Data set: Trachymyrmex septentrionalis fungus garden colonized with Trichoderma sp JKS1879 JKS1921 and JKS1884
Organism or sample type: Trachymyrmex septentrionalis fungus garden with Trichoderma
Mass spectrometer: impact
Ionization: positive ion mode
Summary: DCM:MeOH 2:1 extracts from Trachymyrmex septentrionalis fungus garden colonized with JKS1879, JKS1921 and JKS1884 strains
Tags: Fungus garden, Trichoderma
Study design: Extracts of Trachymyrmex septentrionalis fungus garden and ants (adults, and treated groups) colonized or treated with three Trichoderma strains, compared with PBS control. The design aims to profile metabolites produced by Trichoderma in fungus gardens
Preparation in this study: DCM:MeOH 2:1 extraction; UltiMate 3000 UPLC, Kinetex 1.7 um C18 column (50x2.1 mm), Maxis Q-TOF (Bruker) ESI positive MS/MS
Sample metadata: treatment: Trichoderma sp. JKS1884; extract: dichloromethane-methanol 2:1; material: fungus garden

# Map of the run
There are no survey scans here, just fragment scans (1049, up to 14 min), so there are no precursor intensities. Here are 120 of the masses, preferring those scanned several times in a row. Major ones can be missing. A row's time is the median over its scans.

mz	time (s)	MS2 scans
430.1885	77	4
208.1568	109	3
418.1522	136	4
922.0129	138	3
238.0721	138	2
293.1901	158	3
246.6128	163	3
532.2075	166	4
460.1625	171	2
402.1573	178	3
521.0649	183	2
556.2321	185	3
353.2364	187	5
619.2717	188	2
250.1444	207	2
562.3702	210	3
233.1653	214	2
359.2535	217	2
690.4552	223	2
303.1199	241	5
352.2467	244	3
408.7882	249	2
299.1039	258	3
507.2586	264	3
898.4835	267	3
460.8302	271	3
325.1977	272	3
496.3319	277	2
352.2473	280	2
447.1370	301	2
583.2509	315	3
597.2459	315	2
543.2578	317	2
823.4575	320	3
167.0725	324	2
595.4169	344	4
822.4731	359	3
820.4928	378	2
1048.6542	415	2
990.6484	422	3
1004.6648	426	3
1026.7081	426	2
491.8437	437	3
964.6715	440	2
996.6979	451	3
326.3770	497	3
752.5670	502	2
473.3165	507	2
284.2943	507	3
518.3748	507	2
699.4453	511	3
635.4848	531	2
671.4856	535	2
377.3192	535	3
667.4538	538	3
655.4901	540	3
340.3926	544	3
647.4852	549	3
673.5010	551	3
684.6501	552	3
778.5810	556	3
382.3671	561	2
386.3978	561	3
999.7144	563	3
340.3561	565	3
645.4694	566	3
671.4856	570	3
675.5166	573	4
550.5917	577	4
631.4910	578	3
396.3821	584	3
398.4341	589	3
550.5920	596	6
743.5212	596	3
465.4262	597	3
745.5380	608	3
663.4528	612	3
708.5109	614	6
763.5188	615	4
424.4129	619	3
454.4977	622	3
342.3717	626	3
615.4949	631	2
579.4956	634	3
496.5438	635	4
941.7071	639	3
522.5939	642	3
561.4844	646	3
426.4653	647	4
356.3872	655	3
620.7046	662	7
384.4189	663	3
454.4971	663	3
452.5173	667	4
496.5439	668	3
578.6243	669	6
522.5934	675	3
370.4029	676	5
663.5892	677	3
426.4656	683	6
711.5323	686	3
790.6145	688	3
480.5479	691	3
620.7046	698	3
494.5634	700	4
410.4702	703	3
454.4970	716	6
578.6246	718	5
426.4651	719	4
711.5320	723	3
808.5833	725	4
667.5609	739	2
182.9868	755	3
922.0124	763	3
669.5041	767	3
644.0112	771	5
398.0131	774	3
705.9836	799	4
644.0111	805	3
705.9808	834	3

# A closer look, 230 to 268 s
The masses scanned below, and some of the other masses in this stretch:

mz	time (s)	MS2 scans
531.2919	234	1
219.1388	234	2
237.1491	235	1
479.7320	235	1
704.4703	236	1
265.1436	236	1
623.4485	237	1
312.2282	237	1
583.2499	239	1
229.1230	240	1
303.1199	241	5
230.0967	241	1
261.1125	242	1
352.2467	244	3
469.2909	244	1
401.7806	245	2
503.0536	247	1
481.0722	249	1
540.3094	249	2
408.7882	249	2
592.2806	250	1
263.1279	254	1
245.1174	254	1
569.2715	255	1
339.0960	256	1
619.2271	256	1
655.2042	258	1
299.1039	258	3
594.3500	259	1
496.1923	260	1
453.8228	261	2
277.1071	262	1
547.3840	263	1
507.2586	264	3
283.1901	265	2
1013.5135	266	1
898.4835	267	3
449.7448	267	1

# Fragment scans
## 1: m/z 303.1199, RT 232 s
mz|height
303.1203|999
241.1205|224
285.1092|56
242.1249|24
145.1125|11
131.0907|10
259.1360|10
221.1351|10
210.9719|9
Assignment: Ion formula probably C15H20NaO5+. A better scan would help confirm this.
Peak assignments: 303.1203 C15H20NaO5+ precursor | 285.1092 C15H18NaO4+ | 241.1205 C14H18NaO2+

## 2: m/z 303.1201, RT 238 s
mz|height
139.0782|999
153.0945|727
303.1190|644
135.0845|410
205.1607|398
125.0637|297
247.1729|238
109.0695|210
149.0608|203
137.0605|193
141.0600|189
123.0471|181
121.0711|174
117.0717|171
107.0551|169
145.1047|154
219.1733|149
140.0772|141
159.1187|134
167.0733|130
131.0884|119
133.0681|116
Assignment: Fragments with one fitting formula: 159.1187 C12H15+, 117.0717 C9H9+.

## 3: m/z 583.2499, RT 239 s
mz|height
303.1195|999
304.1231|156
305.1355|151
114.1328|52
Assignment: Composition C30H40NaO10+; not identified further.
Peak assignments: 303.1195 C24H15+

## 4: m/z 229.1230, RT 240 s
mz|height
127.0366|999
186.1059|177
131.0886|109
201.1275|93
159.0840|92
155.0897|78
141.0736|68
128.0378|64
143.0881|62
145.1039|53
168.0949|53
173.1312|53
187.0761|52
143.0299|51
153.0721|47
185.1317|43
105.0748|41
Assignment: Ion formula probably C15H17O2+. A better scan would help confirm this. Some main peaks are unassigned, so the spectrum may be mixed.

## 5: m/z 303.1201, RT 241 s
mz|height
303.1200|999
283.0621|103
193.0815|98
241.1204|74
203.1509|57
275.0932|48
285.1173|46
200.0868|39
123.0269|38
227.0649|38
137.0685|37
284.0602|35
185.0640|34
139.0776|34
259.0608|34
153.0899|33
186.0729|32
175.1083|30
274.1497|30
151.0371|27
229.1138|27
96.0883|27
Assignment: Ion formula probably C15H20NaO5+.

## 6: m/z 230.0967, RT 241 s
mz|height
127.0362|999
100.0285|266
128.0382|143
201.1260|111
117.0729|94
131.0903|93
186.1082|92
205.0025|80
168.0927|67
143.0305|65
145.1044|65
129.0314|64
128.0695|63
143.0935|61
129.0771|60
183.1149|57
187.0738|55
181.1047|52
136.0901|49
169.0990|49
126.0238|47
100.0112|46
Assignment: Ion formula probably C9H16N3O2S+. A better scan would help confirm this.

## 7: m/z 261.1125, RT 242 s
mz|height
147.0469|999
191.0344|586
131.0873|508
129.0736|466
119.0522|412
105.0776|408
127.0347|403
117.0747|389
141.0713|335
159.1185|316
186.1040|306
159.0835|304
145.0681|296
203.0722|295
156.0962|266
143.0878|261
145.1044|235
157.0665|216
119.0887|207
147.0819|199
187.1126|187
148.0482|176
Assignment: Precursor loses C2H2O3 to 187.1126. Fragments with one fitting formula: 159.1185 C12H15+, 141.0713 C11H9+, 131.0873 C10H11+.

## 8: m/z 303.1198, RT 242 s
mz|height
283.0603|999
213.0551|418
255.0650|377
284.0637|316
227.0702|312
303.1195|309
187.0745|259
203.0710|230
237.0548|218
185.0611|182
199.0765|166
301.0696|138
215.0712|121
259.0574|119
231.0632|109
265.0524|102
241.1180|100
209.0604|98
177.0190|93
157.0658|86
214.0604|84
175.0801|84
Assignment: Ion formula probably C15H20NaO5+.
Peak assignments: 303.1195 C15H20NaO5+ precursor | 259.0574 C12H12NaO5+ | 231.0632 C11H12NaO4+ | 215.0712 C13H11O3+ | 203.0710 C12H11O3+ | 199.0765 C13H11O2+ | 187.0745 C10H12NaO2+ | 185.0611 C12H9O2+ | 177.0190 C9H5O4+ | 157.0658 C11H9O+

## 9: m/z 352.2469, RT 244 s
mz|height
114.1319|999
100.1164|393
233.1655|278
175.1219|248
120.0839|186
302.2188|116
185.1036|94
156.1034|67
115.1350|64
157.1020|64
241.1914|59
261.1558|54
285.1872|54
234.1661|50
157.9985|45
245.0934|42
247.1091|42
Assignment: Fragments with one fitting formula: 156.1034 C8H14NO2+.

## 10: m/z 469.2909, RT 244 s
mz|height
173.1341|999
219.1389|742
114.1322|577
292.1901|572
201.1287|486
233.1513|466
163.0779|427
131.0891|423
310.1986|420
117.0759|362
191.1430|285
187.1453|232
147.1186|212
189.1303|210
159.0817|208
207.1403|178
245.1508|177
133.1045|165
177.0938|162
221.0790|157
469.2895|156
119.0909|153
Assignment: Fragments with one fitting formula: 173.1341 C13H17+, 147.1186 C11H15+.

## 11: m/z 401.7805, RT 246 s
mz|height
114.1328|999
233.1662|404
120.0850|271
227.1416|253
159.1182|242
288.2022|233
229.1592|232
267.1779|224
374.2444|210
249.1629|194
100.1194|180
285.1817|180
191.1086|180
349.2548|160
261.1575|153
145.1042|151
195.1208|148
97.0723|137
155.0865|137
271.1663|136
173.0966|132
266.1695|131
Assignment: Fragments with one fitting formula: 159.1182 C12H15+, 155.0865 C12H11+.

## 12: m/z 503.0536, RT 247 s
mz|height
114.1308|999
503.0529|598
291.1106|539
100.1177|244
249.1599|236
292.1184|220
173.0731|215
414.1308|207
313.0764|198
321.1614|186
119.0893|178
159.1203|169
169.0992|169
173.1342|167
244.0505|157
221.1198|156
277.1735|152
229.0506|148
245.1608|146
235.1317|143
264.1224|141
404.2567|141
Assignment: Fragments with one fitting formula: 173.1342 C13H17+.

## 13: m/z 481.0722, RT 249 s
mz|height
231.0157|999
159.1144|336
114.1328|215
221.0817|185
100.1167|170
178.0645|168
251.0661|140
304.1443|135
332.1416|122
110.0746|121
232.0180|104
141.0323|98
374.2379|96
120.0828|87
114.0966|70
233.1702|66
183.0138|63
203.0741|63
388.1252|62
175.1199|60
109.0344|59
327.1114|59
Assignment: C20H21N2O8S2+; most likely C20H20N2O8S2 as [M+H]+. No structure assigned. A better scan would help confirm this.
Peak assignments: 221.0817 C12H13O4+ | 203.0741 C9H15O3S+ | 183.0138 C4H7O8+ | 178.0645 C10H10O3+•
Chance of each structure for C20H20N2O8S2 [M+H]+: Gliovirin, COc1ccc(C2SSC34CC56OC5C=CC(O)C6ON3C(=O)C2NC4=O)c(O)c1OC: 13% | COc1ccc(C2SC3NC(=O)C4(CC56OC5C=CC(O)C6ON4C3=O)S2)c(O)c1OC: 4% | not listed: 83%

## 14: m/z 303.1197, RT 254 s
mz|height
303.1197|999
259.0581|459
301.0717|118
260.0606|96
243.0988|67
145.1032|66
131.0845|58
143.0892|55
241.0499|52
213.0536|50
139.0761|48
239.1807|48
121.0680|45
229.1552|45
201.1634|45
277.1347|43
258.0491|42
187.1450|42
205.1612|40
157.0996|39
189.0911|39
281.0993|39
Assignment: Composition C15H20NaO5+; not identified further.
Peak assignments: 303.1197 C15H20NaO5+ precursor | 259.0581 C12H12NaO5+ | 243.0988 C13H16NaO3+ | 213.0536 C11H10NaO3+ | 145.1032 C11H13+ | 139.0761 C8H11O2+

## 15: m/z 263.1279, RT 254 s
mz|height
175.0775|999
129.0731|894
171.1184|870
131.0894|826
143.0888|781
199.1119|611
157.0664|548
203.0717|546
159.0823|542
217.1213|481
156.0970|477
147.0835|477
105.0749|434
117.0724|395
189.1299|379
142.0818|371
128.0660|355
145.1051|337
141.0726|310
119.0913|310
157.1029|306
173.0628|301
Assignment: Composition C15H19O4+; not identified further. This ion alone may not settle the call. Some main peaks are unassigned, so the spectrum may be mixed.

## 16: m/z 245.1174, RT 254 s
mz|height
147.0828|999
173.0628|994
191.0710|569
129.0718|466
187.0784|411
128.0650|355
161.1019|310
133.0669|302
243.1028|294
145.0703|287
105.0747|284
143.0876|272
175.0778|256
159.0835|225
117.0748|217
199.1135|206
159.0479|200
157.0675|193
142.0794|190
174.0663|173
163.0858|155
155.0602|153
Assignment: Composition C15H17O3+; not identified further. Some main peaks are unassigned, so the spectrum may be mixed.

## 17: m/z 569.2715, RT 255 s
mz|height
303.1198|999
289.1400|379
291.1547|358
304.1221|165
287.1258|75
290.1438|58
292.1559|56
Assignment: C30H42NaO9+; most likely C30H42O9 as [M+Na]+. No structure assigned.
Peak assignments: 287.1258 C15H20NaO4+

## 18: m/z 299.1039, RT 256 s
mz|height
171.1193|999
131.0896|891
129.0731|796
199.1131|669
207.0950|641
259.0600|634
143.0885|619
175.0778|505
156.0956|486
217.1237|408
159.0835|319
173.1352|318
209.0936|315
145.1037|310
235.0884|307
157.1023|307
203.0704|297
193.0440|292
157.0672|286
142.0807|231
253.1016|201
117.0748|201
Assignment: Ion formula probably C15H20ClO4+. This ion alone may not settle the call. Some main peaks are unassigned, so the spectrum may be mixed.

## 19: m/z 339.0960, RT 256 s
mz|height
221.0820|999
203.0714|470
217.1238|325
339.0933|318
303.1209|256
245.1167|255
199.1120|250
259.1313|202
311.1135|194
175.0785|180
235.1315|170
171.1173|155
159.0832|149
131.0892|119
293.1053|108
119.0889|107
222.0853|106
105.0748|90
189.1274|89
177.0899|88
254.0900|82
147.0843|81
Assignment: [M+Na]+ of C15H21ClO5; probably Heptelidic acid chlorohydrin, CC(C)C1CCC(O)(CCl)C2C(=O)OCC(C(=O)O)=CC12 or a near isomer. Class: Prenol lipids.
Peak assignments: 303.1209 C15H20NaO5+ | 259.1313 C14H20NaO3+ | 235.1315 C12H20NaO3+ | 221.0820 C12H13O4+ | 217.1238 C14H17O2+ | 203.0714 C12H11O3+ | 177.0899 C9H14NaO2+ | 171.1173 C13H15+
Chance of each structure for C15H21ClO5 [M+Na]+: Heptelidic acid chlorohydrin, CC(C)C1CCC(O)(CCl)C2C(=O)OCC(C(=O)O)=CC12: 50% | not listed: 50%

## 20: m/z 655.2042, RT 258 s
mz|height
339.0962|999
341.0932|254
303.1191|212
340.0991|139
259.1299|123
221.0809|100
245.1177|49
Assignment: Elutes with scan 19, and together they fit one molecule, C15H21ClO5, as [M+Na]+ there and [2M+Na]+ here. That would make the ion C30H42Cl2NaO10+.
Peak assignments: 303.1191 C24H15+ | 259.1299 C14H20NaO3+

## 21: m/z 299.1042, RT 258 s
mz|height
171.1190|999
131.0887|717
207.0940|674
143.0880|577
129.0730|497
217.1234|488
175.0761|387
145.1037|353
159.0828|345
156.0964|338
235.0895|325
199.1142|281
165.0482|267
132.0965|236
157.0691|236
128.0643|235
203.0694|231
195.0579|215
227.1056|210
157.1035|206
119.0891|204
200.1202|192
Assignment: Ion formula probably C15H20ClO4+. This ion alone may not settle the call. Some main peaks are unassigned, so the spectrum may be mixed.

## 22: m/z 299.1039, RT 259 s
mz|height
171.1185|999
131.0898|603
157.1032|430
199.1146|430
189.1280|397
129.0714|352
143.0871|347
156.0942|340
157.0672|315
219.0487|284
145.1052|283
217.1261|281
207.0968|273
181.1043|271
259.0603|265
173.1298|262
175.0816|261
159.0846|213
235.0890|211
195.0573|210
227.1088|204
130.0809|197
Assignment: Ion formula probably C15H20ClO4+. A better scan would help confirm this. Some main peaks are unassigned, so the spectrum may be mixed.

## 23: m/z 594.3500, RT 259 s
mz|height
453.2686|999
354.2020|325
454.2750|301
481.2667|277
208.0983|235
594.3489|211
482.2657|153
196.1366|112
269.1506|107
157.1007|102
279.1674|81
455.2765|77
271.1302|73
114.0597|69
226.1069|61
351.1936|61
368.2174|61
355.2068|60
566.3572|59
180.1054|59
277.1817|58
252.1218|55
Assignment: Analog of Destruxin E2 (CC(C)C1NC(=O)C2CCCN2C(=O)C(CC2CO2)OC(=O)CCNC(=O)C(C)N(C)C(=O)C(C(C)C)N(C)C1=O); mass difference +14.0157, +CH2. Likely C29H47N5O8, observed as [M+H]+. Most simply one more CH2 (methylated form or homolog), position undetermined. The formula is firmer than the structure.
Peak assignments: 594.3489 C29H48N5O8+ precursor | 566.3572 C28H48N5O7+ | 481.2667 C23H37N4O7+ | 351.1936 C18H27N2O5+ | 279.1674 C10H23N4O5+ | 271.1302 C12H19N2O5+ | 269.1506 C13H21N2O4+ | 208.0983 C11H14NO3+

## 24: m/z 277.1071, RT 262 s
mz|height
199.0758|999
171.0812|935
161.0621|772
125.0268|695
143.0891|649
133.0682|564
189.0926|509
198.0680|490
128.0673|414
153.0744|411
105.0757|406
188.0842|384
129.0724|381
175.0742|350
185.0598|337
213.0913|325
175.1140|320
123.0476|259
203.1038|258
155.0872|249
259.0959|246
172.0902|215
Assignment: C15H17O5+; most likely C15H16O5 as [M+H]+. No structure assigned.

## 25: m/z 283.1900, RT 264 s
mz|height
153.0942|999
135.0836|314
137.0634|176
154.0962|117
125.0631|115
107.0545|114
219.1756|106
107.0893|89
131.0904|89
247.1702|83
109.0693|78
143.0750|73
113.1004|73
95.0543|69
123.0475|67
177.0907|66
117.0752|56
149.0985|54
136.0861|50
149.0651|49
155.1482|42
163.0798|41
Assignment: Composition C16H27O4+; not identified further. Some main peaks are unassigned, so the spectrum may be mixed.

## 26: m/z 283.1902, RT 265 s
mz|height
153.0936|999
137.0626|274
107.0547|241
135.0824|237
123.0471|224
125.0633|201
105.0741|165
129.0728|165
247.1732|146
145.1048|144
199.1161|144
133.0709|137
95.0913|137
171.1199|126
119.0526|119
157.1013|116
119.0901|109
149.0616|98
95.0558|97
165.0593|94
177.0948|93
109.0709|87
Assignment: Ion formula probably C16H27O4+. Some main peaks are unassigned, so the spectrum may be mixed.

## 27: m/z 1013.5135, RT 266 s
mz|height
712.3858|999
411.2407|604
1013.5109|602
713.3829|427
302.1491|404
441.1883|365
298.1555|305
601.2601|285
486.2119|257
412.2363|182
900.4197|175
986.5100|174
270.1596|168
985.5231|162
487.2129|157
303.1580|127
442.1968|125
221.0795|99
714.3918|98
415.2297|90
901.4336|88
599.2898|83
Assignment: Precursor loses HCN to 986.5100, CO to 985.5231.

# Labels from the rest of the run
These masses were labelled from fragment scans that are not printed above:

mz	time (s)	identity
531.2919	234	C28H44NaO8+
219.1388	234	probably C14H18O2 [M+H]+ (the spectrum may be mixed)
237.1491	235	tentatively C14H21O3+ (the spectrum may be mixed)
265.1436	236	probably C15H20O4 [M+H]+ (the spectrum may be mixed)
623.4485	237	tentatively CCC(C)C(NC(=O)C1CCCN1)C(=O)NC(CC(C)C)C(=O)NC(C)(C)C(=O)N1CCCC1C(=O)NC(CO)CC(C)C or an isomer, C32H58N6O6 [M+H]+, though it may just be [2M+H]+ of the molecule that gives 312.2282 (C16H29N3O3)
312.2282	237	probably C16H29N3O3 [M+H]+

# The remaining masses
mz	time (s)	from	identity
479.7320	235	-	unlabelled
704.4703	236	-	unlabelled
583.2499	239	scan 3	C30H40NaO10+
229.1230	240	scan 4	tentatively C15H17O2+ (the spectrum may be mixed)
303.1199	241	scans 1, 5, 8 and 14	tentatively C15H20NaO5+
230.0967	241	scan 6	tentatively C9H16N3O2S+
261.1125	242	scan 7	unlabelled
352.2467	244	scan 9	unlabelled
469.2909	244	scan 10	unlabelled
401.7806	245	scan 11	unlabelled
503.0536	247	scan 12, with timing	probably [M+Na]+ of the molecule that gives 481.0722 (C20H20N2O8S2)
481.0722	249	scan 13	probably C20H20N2O8S2 [M+H]+
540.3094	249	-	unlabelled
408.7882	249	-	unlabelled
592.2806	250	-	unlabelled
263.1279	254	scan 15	probably C15H19O4+ (the spectrum may be mixed)
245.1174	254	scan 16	probably C15H17O3+ (the spectrum may be mixed)
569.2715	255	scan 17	probably C30H42O9 [M+Na]+
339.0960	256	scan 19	likely Heptelidic acid chlorohydrin or an isomer, C15H21ClO5 [M+Na]+
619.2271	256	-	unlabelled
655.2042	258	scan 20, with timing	probably [2M+Na]+ of the molecule that gives 339.0960 (likely Heptelidic acid chlorohydrin or an isomer)
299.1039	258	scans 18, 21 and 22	tentatively C15H20ClO4+ (the spectrum may be mixed)
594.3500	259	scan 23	probably C29H47N5O8 [M+H]+
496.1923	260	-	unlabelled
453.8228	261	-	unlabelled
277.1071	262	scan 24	probably C15H16O5 [M+H]+
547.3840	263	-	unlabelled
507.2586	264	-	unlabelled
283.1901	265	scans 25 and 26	probably C16H27O4+ (the spectrum may be mixed)
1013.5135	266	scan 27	unlabelled
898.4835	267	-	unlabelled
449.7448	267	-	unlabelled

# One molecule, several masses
- At 249 s, 2 masses probably come from one molecule, C20H20N2O8S2: 481.0722 [M+H]+ and 503.0536 [M+Na]+.
- At 256 s, 2 masses probably come from one molecule, likely Heptelidic acid chlorohydrin or an isomer (C15H21ClO5): 339.0960 [M+Na]+ and 655.2042 [2M+Na]+.